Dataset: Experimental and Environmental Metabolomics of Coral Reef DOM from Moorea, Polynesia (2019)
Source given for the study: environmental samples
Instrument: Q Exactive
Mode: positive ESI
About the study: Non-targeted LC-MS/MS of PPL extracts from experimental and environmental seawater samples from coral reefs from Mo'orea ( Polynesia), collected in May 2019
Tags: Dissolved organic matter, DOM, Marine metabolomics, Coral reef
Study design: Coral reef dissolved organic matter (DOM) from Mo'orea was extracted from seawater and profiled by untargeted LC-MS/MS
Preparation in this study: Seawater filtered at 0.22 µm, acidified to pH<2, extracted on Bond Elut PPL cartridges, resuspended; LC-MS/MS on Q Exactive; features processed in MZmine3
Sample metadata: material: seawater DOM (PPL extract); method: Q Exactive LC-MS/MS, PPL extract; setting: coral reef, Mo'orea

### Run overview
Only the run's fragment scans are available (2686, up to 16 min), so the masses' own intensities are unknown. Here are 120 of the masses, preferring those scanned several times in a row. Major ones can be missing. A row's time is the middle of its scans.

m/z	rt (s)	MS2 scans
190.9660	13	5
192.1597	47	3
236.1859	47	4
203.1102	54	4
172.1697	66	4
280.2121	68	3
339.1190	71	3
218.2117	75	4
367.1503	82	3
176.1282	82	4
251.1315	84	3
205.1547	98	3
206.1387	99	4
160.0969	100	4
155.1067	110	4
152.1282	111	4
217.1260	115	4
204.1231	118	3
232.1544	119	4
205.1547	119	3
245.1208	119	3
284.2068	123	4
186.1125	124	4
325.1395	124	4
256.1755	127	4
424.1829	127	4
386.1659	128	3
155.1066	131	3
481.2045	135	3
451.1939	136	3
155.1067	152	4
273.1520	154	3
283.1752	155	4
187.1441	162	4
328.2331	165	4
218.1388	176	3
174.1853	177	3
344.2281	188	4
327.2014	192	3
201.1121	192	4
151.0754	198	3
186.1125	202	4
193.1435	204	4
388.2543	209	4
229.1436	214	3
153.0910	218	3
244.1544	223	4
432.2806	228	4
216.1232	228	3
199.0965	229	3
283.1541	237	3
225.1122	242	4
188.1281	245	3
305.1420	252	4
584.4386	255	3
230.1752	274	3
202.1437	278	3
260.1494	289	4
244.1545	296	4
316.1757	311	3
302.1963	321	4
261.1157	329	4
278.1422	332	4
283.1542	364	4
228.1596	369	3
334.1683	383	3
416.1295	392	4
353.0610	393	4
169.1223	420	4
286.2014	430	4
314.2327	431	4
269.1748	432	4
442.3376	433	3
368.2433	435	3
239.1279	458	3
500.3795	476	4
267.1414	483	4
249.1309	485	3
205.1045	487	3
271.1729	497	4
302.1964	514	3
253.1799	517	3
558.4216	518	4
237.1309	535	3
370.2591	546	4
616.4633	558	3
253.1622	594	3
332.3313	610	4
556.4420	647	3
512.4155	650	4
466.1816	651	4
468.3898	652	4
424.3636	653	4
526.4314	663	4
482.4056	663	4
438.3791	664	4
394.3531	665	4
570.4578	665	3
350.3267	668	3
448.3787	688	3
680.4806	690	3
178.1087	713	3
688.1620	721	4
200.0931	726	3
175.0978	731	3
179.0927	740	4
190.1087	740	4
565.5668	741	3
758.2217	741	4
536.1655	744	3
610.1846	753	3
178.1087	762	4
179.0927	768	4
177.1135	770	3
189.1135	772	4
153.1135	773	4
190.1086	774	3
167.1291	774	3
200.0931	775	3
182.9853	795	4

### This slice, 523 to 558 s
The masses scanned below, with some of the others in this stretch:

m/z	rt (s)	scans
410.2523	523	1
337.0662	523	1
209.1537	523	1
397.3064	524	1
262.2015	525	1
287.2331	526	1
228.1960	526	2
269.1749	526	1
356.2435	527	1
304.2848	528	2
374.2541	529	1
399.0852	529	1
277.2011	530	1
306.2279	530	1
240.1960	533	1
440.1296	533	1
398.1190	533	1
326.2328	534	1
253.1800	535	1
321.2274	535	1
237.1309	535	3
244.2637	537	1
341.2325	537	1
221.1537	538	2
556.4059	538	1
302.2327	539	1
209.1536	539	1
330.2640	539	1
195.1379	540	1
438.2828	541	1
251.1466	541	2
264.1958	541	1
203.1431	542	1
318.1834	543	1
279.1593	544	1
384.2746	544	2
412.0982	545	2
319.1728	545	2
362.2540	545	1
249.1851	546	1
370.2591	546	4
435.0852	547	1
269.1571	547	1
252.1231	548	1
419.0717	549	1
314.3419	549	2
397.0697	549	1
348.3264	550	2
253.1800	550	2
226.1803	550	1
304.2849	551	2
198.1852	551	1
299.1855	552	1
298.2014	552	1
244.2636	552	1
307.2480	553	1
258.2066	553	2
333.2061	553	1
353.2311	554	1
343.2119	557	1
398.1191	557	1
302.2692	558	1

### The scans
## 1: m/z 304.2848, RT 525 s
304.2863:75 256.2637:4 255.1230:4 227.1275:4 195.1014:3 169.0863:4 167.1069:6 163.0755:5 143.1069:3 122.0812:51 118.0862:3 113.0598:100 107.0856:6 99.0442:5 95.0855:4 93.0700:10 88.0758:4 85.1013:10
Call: Ion formula probably C17H38NO3+. Confidence 0.55.
Assigned peaks:
304.2863: precursor
122.0812: C4H12NO3+
113.0598: C6H9O2+
107.0856: C8H11+
99.0442: C5H7O2+
93.0700: C7H9+
85.1013: C6H13+
Chance of each structure for C17H37NO3 [M+H]+:
N,N-bis(2-hydroxyethyl)tridecan-1-amine oxide, CCCCCCCCCCCCC[N+]([O-])(CCO)CCO (44%)
none of these (56%)

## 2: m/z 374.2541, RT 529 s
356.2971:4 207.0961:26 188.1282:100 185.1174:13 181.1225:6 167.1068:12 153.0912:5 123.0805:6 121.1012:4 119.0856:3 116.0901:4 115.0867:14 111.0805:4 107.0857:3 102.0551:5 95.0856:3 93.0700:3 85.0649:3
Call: Ion formula probably C19H36NO6+. Another ion of the same compound would help confirm this. Confidence 0.72.
Assigned peaks:
188.1282: C9H18NO3+
185.1174: C10H17O3+
181.1225: C11H17O2+
167.1068: C10H15O2+
153.0912: C9H13O2+
111.0805: C7H11O+
102.0551: C4H8NO2+

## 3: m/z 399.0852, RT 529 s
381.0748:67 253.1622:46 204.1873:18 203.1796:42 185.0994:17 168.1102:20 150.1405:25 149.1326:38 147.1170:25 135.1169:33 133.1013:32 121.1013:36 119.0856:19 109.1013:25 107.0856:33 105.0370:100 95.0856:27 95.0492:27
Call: Losses from the precursor: H2O to 381.0748. By mass alone: 149.1326 C11H17+, 147.1170 C11H15+, 135.1169 C10H15+, 133.1013 C10H13+, 119.0856 C9H11+, 109.1013 C8H13+, 107.0856 C8H11+, 95.0856 C7H11+, 95.0492 C6H7O+.

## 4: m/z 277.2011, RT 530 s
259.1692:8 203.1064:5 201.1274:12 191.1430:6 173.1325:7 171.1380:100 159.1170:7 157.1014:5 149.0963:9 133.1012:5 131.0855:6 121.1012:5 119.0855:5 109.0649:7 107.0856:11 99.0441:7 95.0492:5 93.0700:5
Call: Ion formula probably C14H29O5+. Confidence 0.57.
Assigned peaks:
191.1430: C13H19O+
173.1325: C13H17+
171.1380: C10H19O2+
159.1170: C12H15+
149.0963: C10H13O+
133.1012: C10H13+
131.0855: C10H11+
119.0855: C9H11+
109.0649: C7H9O+
107.0856: C8H11+
99.0441: C5H7O2+
95.0492: C6H7O+
93.0700: C7H9+
Chance of each structure for C14H28O5 [M+H]+:
2-[2-(2-hydroxyethoxy)ethoxy]ethyl 2-ethylhexanoate, CCCCC(CC)C(=O)OCCOCCOCCO (20%)
2-[2-(2-hydroxyethoxy)ethoxy]ethyl octanoate, CCCCCCCC(=O)OCCOCCOCCO (17%)
2-[2-(2-hydroxyethoxy)ethoxy]ethyl 6-methylheptanoate, CC(C)CCCCC(=O)OCCOCCOCCO (4%)
none of these (59%)

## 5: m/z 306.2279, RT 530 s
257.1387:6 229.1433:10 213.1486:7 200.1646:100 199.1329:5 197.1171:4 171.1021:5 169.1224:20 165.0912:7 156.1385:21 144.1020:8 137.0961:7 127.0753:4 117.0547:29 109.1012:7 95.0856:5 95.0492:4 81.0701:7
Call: C15H32NO5+; most likely C15H31NO5 as [M+H]+. No structure assigned. Confidence 0.90.
Assigned peaks:
229.1433: C12H21O4+
213.1486: C12H21O3+
200.1646: C11H22NO2+
165.0912: C10H13O2+
156.1385: C9H18NO+
144.1020: C7H14NO2+
137.0961: C9H13O+
127.0753: C7H11O2+
117.0547: C5H9O3+
109.1012: C8H13+
95.0856: C7H11+
81.0701: C6H9+
Chance of each structure for C15H31NO5 [M+H]+:
CCCCN(CCCC)C(=O)OCCOCCOCCO (in silico) (13%)
none of these (87%)

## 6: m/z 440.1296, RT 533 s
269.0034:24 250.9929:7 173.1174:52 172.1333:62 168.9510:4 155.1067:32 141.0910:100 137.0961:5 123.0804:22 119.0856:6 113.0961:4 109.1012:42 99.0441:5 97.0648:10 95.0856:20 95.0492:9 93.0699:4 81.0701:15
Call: By mass alone: 173.1174 C9H17O3+, 172.1333 C9H18NO2+, 155.1067 C9H15O2+, 141.0910 C8H13O2+, 119.0856 C9H11+, 109.1012 C8H13+, 97.0648 C6H9O+, 95.0856 C7H11+, 95.0492 C6H7O+, 81.0701 C6H9+. Ranked ion formulas (unconfirmed): C18H22N3O10+ 0.42; C27H19FNO4+ 0.17.

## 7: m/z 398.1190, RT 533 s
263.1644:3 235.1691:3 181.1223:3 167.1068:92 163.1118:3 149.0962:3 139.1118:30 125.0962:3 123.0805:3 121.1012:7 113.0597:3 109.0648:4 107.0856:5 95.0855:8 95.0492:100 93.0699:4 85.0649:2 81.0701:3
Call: By mass alone: 139.1118 C9H15O+, 107.0856 C8H11+, 95.0855 C7H11+, 95.0492 C6H7O+. Ranked ion formulas (unconfirmed): C16H20N3O9+ 0.38; C25H17FNO3+ 0.38.

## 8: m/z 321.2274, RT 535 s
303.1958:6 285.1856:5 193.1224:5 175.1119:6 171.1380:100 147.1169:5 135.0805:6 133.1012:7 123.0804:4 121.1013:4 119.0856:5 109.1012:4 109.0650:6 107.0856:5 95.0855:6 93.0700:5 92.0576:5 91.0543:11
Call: C16H33O6+; most likely C16H32O6 as [M+H]+. No structure assigned. Confidence 0.79.
Assigned peaks:
175.1119: C12H15O+
171.1380: C10H19O2+
147.1169: C11H15+
135.0805: C9H11O+
133.1012: C10H13+
119.0856: C9H11+
109.1012: C8H13+
109.0650: C7H9O+
107.0856: C8H11+
95.0855: C7H11+
93.0700: C7H9+
91.0543: C7H7+
Chance of each structure for C16H32O6 [M+H]+:
2-[2-[2-(2-hydroxyethoxy)ethoxy]ethoxy]ethyl octanoate, CCCCCCCC(=O)OCCOCCOCCOCCO (29%)
CCCCC(CC)C(=O)OCCOCCOCCOCCO (20%)
none of these (51%)

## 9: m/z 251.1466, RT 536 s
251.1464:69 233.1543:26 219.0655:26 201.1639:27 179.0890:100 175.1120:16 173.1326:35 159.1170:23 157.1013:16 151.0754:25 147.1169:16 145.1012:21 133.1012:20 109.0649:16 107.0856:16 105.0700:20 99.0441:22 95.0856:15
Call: Ion formula probably C15H23OS+. Another ion of the same compound would help confirm this. Confidence 0.84.
Assigned peaks:
251.1464: precursor
201.1639: C15H21+
179.0890: C11H15S+
175.1120: C12H15O+
173.1326: C13H17+
159.1170: C12H15+
157.1013: C12H13+
147.1169: C11H15+
145.1012: C11H13+
133.1012: C10H13+
109.0649: C7H9O+
107.0856: C8H11+
105.0700: C8H9+
95.0856: C7H11+

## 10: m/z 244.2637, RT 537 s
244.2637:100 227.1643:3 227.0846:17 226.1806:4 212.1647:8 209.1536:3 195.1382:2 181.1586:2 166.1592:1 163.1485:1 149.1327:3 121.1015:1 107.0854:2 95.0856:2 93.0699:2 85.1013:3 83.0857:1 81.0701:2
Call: Ion formula probably C15H34NO+. The call may need more than this one scan.

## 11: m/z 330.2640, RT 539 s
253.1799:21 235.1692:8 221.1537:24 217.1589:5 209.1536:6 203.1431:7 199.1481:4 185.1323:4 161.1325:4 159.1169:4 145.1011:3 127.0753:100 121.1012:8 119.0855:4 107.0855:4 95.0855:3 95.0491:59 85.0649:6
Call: C18H36NO4+; most likely C18H32O4 as [M+NH4]+. No structure assigned. Confidence 0.90.
Assigned peaks:
253.1799: C15H25O3+
235.1692: C15H23O2+
217.1589: C15H21O+
161.1325: C12H17+
127.0753: C7H11O2+
107.0855: C8H11+
95.0491: C6H7O+
85.0649: C5H9O+

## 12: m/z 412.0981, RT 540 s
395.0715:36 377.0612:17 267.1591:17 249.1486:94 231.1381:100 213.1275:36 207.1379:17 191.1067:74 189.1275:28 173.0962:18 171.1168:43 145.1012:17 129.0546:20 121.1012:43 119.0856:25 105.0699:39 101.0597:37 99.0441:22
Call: Losses from the precursor: NH3 to 395.0715, H2O + NH3 to 377.0612. By mass alone: 171.1168 C13H15+, 145.1012 C11H13+, 129.0546 C6H9O3+, 119.0856 C9H11+, 105.0699 C8H9+, 101.0597 C5H9O2+, 99.0441 C5H7O2+. Ranked ion formulas (unconfirmed): C19H23ClNO5S+ 0.32.

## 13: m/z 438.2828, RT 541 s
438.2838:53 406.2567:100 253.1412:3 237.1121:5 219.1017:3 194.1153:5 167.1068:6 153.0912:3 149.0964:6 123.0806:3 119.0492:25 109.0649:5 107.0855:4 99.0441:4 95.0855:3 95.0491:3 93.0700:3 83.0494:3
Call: Ion formula probably C22H41NNaO6+. Another ion of the same compound would help confirm this. Confidence 0.84.
Assigned peaks:
438.2838: precursor
406.2567: C21H37NNaO5+
237.1121: C13H17O4+
194.1153: C9H17NNaO2+
167.1068: C10H15O2+
149.0964: C10H13O+
119.0492: C8H7O+
109.0649: C7H9O+
107.0855: C8H11+
99.0441: C5H7O2+

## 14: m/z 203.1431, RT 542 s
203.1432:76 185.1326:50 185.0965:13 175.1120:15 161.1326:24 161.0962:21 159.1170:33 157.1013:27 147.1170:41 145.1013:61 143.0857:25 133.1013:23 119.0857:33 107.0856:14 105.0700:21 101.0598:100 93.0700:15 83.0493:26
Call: The ion is C14H19O+. Confidence 1.00.
Assigned peaks:
203.1432: precursor
185.1326: C14H17+
175.1120: C12H15O+
161.1326: C12H17+
161.0962: C11H13O+
159.1170: C12H15+
157.1013: C12H13+
147.1170: C11H15+
145.1013: C11H13+
143.0857: C11H11+
133.1013: C10H13+
119.0857: C9H11+
107.0856: C8H11+
105.0700: C8H9+
93.0700: C7H9+
83.0493: C5H7O+

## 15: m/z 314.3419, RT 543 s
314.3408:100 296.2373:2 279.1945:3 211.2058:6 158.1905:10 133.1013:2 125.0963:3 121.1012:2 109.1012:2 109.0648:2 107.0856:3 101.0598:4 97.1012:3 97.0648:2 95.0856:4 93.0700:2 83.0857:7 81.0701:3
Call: Ion formula probably C20H44NO+. A better scan would help confirm this.

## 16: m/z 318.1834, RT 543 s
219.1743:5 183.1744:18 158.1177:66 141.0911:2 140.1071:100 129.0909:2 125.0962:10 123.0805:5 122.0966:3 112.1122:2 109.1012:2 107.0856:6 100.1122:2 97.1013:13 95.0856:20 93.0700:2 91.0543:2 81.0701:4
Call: By mass alone: 158.1177 C8H16NO2+, 140.1071 C8H14NO+, 125.0962 C8H13O+, 107.0856 C8H11+, 97.1013 C7H13+, 95.0856 C7H11+. Ranked ion formulas (unconfirmed): C16H29ClNO3+ 0.14.

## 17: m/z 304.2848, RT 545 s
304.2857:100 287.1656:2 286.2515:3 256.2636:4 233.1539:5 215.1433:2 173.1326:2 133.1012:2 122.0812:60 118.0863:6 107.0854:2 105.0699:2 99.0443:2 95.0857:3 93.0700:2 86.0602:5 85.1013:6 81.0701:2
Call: C17H38NO3+; most likely C17H37NO3 as [M+H]+. No structure assigned. Confidence 0.78.
Assigned peaks:
304.2857: precursor
256.2636: C16H34NO+
122.0812: C4H12NO3+
118.0863: C5H12NO2+
95.0857: C7H11+
86.0602: C4H8NO+
85.1013: C6H13+
Chance of each structure for C17H37NO3 [M+H]+:
N,N-bis(2-hydroxyethyl)tridecan-1-amine oxide, CCCCCCCCCCCCC[N+]([O-])(CCO)CCO (46%)
none of these (54%)

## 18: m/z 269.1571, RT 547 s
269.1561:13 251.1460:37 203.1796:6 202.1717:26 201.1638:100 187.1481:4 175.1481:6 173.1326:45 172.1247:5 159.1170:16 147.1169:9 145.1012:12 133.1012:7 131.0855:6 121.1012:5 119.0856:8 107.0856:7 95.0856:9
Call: Ion formula probably C15H25O2S+. Confidence 0.88.
Assigned peaks:
269.1561: precursor
251.1460: C15H23OS+
203.1796: C15H23+
202.1717: C15H22+•
201.1638: C15H21+
187.1481: C14H19+
175.1481: C13H19+
173.1326: C13H17+
159.1170: C12H15+
147.1169: C11H15+
145.1012: C11H13+
133.1012: C10H13+
131.0855: C10H11+
119.0856: C9H11+
107.0856: C8H11+
95.0856: C7H11+

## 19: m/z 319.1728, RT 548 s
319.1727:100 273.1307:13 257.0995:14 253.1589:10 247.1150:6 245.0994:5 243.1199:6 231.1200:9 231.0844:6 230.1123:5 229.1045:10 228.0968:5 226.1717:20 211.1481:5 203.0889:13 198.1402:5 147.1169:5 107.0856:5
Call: Ion formula probably C11H23N6O5+. The call may need more than this one scan. Confidence 0.64.
Assigned peaks:
319.1727: precursor
273.1307: C9H17N6O4+
257.0995: C8H13N6O4+
247.1150: C7H15N6O4+
245.0994: C7H13N6O4+
243.1199: C8H15N6O3+
231.1200: C7H15N6O3+
231.0844: C6H11N6O4+
230.1123: C7H14N6O3+•
229.1045: C7H13N6O3+
228.0968: C7H12N6O3+•
Chance of each structure for C11H22N6O5 [M+H]+:
COCN(CO)c1nc(NCO)nc(N(COC)COC)n1 (16%)
COCNc1nc(N(CO)COC)nc(N(CO)COC)n1 (13%)
none of these (71%)

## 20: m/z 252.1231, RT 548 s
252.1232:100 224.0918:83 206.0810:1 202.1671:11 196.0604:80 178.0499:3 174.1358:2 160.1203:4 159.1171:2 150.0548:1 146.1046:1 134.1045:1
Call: Likely CCOC(=O)c1cc(C(=O)OCC)c(C)nc1C (C13H17NO4, [M+H]+). Confidence 0.73. Class: Pyridines and derivatives.
Assigned peaks:
252.1232: precursor
224.0918: C11H14NO4+
196.0604: C9H10NO4+
Chance of each structure for C13H17NO4 [M+H]+:
CCOC(=O)c1cc(C(=O)OCC)c(C)nc1C (73%)
diethyl 2-ethylpyridine-3,5-dicarboxylate, CCOC(=O)c1cnc(CC)c(C(=O)OCC)c1 (8%)
none of these (19%)

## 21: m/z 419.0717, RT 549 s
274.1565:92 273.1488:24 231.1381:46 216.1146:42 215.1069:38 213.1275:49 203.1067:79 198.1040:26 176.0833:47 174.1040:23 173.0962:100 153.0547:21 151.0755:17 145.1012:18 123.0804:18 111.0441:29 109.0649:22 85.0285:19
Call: By mass alone: 153.0547 C8H9O3+, 151.0755 C9H11O2+, 145.1012 C11H13+, 111.0441 C6H7O2+, 109.0649 C7H9O+, 85.0285 C4H5O2+.

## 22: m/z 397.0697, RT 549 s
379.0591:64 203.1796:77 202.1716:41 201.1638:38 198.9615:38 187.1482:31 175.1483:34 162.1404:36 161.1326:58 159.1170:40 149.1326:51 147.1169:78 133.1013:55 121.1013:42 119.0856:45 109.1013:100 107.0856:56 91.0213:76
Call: Losses from the precursor: H2O to 379.0591. By mass alone: 161.1326 C12H17+, 159.1170 C12H15+, 149.1326 C11H17+, 147.1169 C11H15+, 133.1013 C10H13+, 119.0856 C9H11+, 109.1013 C8H13+, 107.0856 C8H11+.

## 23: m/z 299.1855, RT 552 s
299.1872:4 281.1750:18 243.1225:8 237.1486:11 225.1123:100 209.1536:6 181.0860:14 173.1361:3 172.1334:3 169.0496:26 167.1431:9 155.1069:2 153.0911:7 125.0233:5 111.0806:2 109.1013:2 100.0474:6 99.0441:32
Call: The ion is C16H27O5+. Confidence 0.97.
Assigned peaks:
299.1872: precursor
281.1750: C16H25O4+
243.1225: C12H19O5+
237.1486: C14H21O3+
225.1123: C12H17O4+
209.1536: C13H21O2+
181.0860: C10H13O3+
169.0496: C8H9O4+
167.1431: C11H19O+
153.0911: C9H13O2+
125.0233: C6H5O3+
99.0441: C5H7O2+

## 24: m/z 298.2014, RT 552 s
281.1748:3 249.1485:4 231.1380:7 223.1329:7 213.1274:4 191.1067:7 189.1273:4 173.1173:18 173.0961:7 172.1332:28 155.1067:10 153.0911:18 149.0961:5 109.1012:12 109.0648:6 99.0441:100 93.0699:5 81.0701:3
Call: The ion is C16H28NO4+. Confidence 0.99.
Assigned peaks:
231.1380: C15H19O2+
223.1329: C13H19O3+
213.1274: C15H17O+
173.1173: C9H17O3+
172.1332: C9H18NO2+
155.1067: C9H15O2+
153.0911: C9H13O2+
149.0961: C10H13O+
109.1012: C8H13+
109.0648: C7H9O+
99.0441: C5H7O2+
93.0699: C7H9+

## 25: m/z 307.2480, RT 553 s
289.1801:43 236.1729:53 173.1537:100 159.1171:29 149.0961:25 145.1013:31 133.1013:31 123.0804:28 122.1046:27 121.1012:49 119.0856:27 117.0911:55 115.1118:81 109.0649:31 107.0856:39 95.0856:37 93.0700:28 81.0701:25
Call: C16H35O5+; most likely C16H34O5 as [M+H]+. No structure assigned. Confidence 0.89.
Assigned peaks:
173.1537: C10H21O2+
159.1171: C12H15+
149.0961: C10H13O+
145.1013: C11H13+
133.1013: C10H13+
119.0856: C9H11+
117.0911: C6H13O2+
115.1118: C7H15O+
109.0649: C7H9O+
107.0856: C8H11+
95.0856: C7H11+
93.0700: C7H9+
81.0701: C6H9+
Chance of each structure for C16H34O5 [M+H]+:
CCCCOCC(C)OCC(C)OCC(C)OCC(C)O (10%)
2-[2-[2-(2-butoxypropoxy)propoxy]propoxy]propan-1-ol, CCCCOC(C)COC(C)COC(C)COC(C)CO (4%)
none of these (86%)

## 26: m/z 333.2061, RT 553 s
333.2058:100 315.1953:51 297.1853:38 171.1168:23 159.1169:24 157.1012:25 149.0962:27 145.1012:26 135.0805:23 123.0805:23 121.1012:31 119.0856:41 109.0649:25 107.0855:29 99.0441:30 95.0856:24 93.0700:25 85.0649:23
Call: The ion is C20H29O4+. Confidence 0.99.
Assigned peaks:
333.2058: precursor
315.1953: C20H27O3+
297.1853: C20H25O2+
171.1168: C13H15+
159.1169: C12H15+
157.1012: C12H13+
149.0962: C10H13O+
145.1012: C11H13+
135.0805: C9H11O+
119.0856: C9H11+
109.0649: C7H9O+
107.0855: C8H11+
99.0441: C5H7O2+
95.0856: C7H11+
93.0700: C7H9+
85.0649: C5H9O+

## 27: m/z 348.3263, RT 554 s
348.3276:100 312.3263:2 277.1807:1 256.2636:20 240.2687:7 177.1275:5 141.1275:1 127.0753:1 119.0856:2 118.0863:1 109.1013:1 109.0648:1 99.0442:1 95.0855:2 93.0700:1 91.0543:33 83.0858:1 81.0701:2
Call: The ion is C23H42NO+. Confidence 1.00. Class: Benzene and substituted derivatives.
Assigned peaks:
348.3276: precursor
256.2636: C16H34NO+
240.2687: C16H34N+
177.1275: C12H17O+
141.1275: C9H17O+
119.0856: C9H11+
95.0855: C7H11+
91.0543: C7H7+
83.0858: C6H11+
81.0701: C6H9+

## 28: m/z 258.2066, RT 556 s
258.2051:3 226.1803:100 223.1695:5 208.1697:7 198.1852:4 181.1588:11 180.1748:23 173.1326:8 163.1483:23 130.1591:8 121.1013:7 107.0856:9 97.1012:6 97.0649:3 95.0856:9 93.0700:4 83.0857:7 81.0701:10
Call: The ion is C14H28NO3+. Confidence 1.00. Class: Fatty Acyls.
Assigned peaks:
258.2051: precursor
226.1803: C13H24NO2+
223.1695: C14H23O2+
208.1697: C13H22NO+
181.1588: C12H21O+
180.1748: C12H22N+
173.1326: C13H17+
163.1483: C12H19+
130.1591: C8H20N+
107.0856: C8H11+
97.1012: C7H13+
95.0856: C7H11+
83.0857: C6H11+
81.0701: C6H9+

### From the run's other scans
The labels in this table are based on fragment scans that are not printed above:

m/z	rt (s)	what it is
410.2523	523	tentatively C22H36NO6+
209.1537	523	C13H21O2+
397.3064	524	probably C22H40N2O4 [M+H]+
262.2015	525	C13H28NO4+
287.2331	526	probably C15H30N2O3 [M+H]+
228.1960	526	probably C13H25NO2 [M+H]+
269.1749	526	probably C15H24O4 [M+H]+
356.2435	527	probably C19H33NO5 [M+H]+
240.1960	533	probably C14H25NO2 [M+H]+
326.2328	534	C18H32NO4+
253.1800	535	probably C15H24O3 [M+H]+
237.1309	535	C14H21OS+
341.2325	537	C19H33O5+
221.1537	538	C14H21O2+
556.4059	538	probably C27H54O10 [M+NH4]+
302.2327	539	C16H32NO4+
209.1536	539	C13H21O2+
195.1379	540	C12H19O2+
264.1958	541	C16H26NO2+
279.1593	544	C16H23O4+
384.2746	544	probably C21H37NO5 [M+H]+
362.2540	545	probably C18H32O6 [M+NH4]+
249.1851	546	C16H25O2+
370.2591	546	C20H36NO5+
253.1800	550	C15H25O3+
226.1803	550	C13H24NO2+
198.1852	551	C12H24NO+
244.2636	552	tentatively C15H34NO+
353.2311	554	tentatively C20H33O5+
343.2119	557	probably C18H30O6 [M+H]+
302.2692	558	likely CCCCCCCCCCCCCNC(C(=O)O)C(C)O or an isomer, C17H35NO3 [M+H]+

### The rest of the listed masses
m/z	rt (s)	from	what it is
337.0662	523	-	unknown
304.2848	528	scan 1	tentatively C17H38NO3+
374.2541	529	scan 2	tentatively C19H36NO6+
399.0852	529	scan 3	unknown
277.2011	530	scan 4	tentatively C14H29O5+
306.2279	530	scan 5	probably C15H31NO5 [M+H]+
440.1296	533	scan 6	unknown
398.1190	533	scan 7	unknown
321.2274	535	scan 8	probably C16H32O6 [M+H]+
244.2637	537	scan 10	tentatively C15H34NO+
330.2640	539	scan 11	probably C18H32O4 [M+NH4]+
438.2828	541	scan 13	tentatively C22H41NNaO6+
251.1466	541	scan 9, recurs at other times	tentatively C15H23OS+ (perhaps background, or a peak's tail)
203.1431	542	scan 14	C14H19O+
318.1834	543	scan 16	unknown
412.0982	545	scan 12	unknown
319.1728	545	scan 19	tentatively C11H23N6O5+
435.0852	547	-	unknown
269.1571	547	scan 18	tentatively C15H25O2S+
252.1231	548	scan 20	likely CCOC(=O)c1cc(C(=O)OCC)c(C)nc1C, C13H17NO4 [M+H]+
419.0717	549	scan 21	unknown
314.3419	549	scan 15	tentatively C20H44NO+
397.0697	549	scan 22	unknown
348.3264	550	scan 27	C23H42NO+
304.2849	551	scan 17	probably C17H37NO3 [M+H]+
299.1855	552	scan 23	C16H27O5+
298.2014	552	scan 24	C16H28NO4+
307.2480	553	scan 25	probably C16H34O5 [M+H]+
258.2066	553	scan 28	C14H28NO3+
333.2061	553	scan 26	C20H29O4+
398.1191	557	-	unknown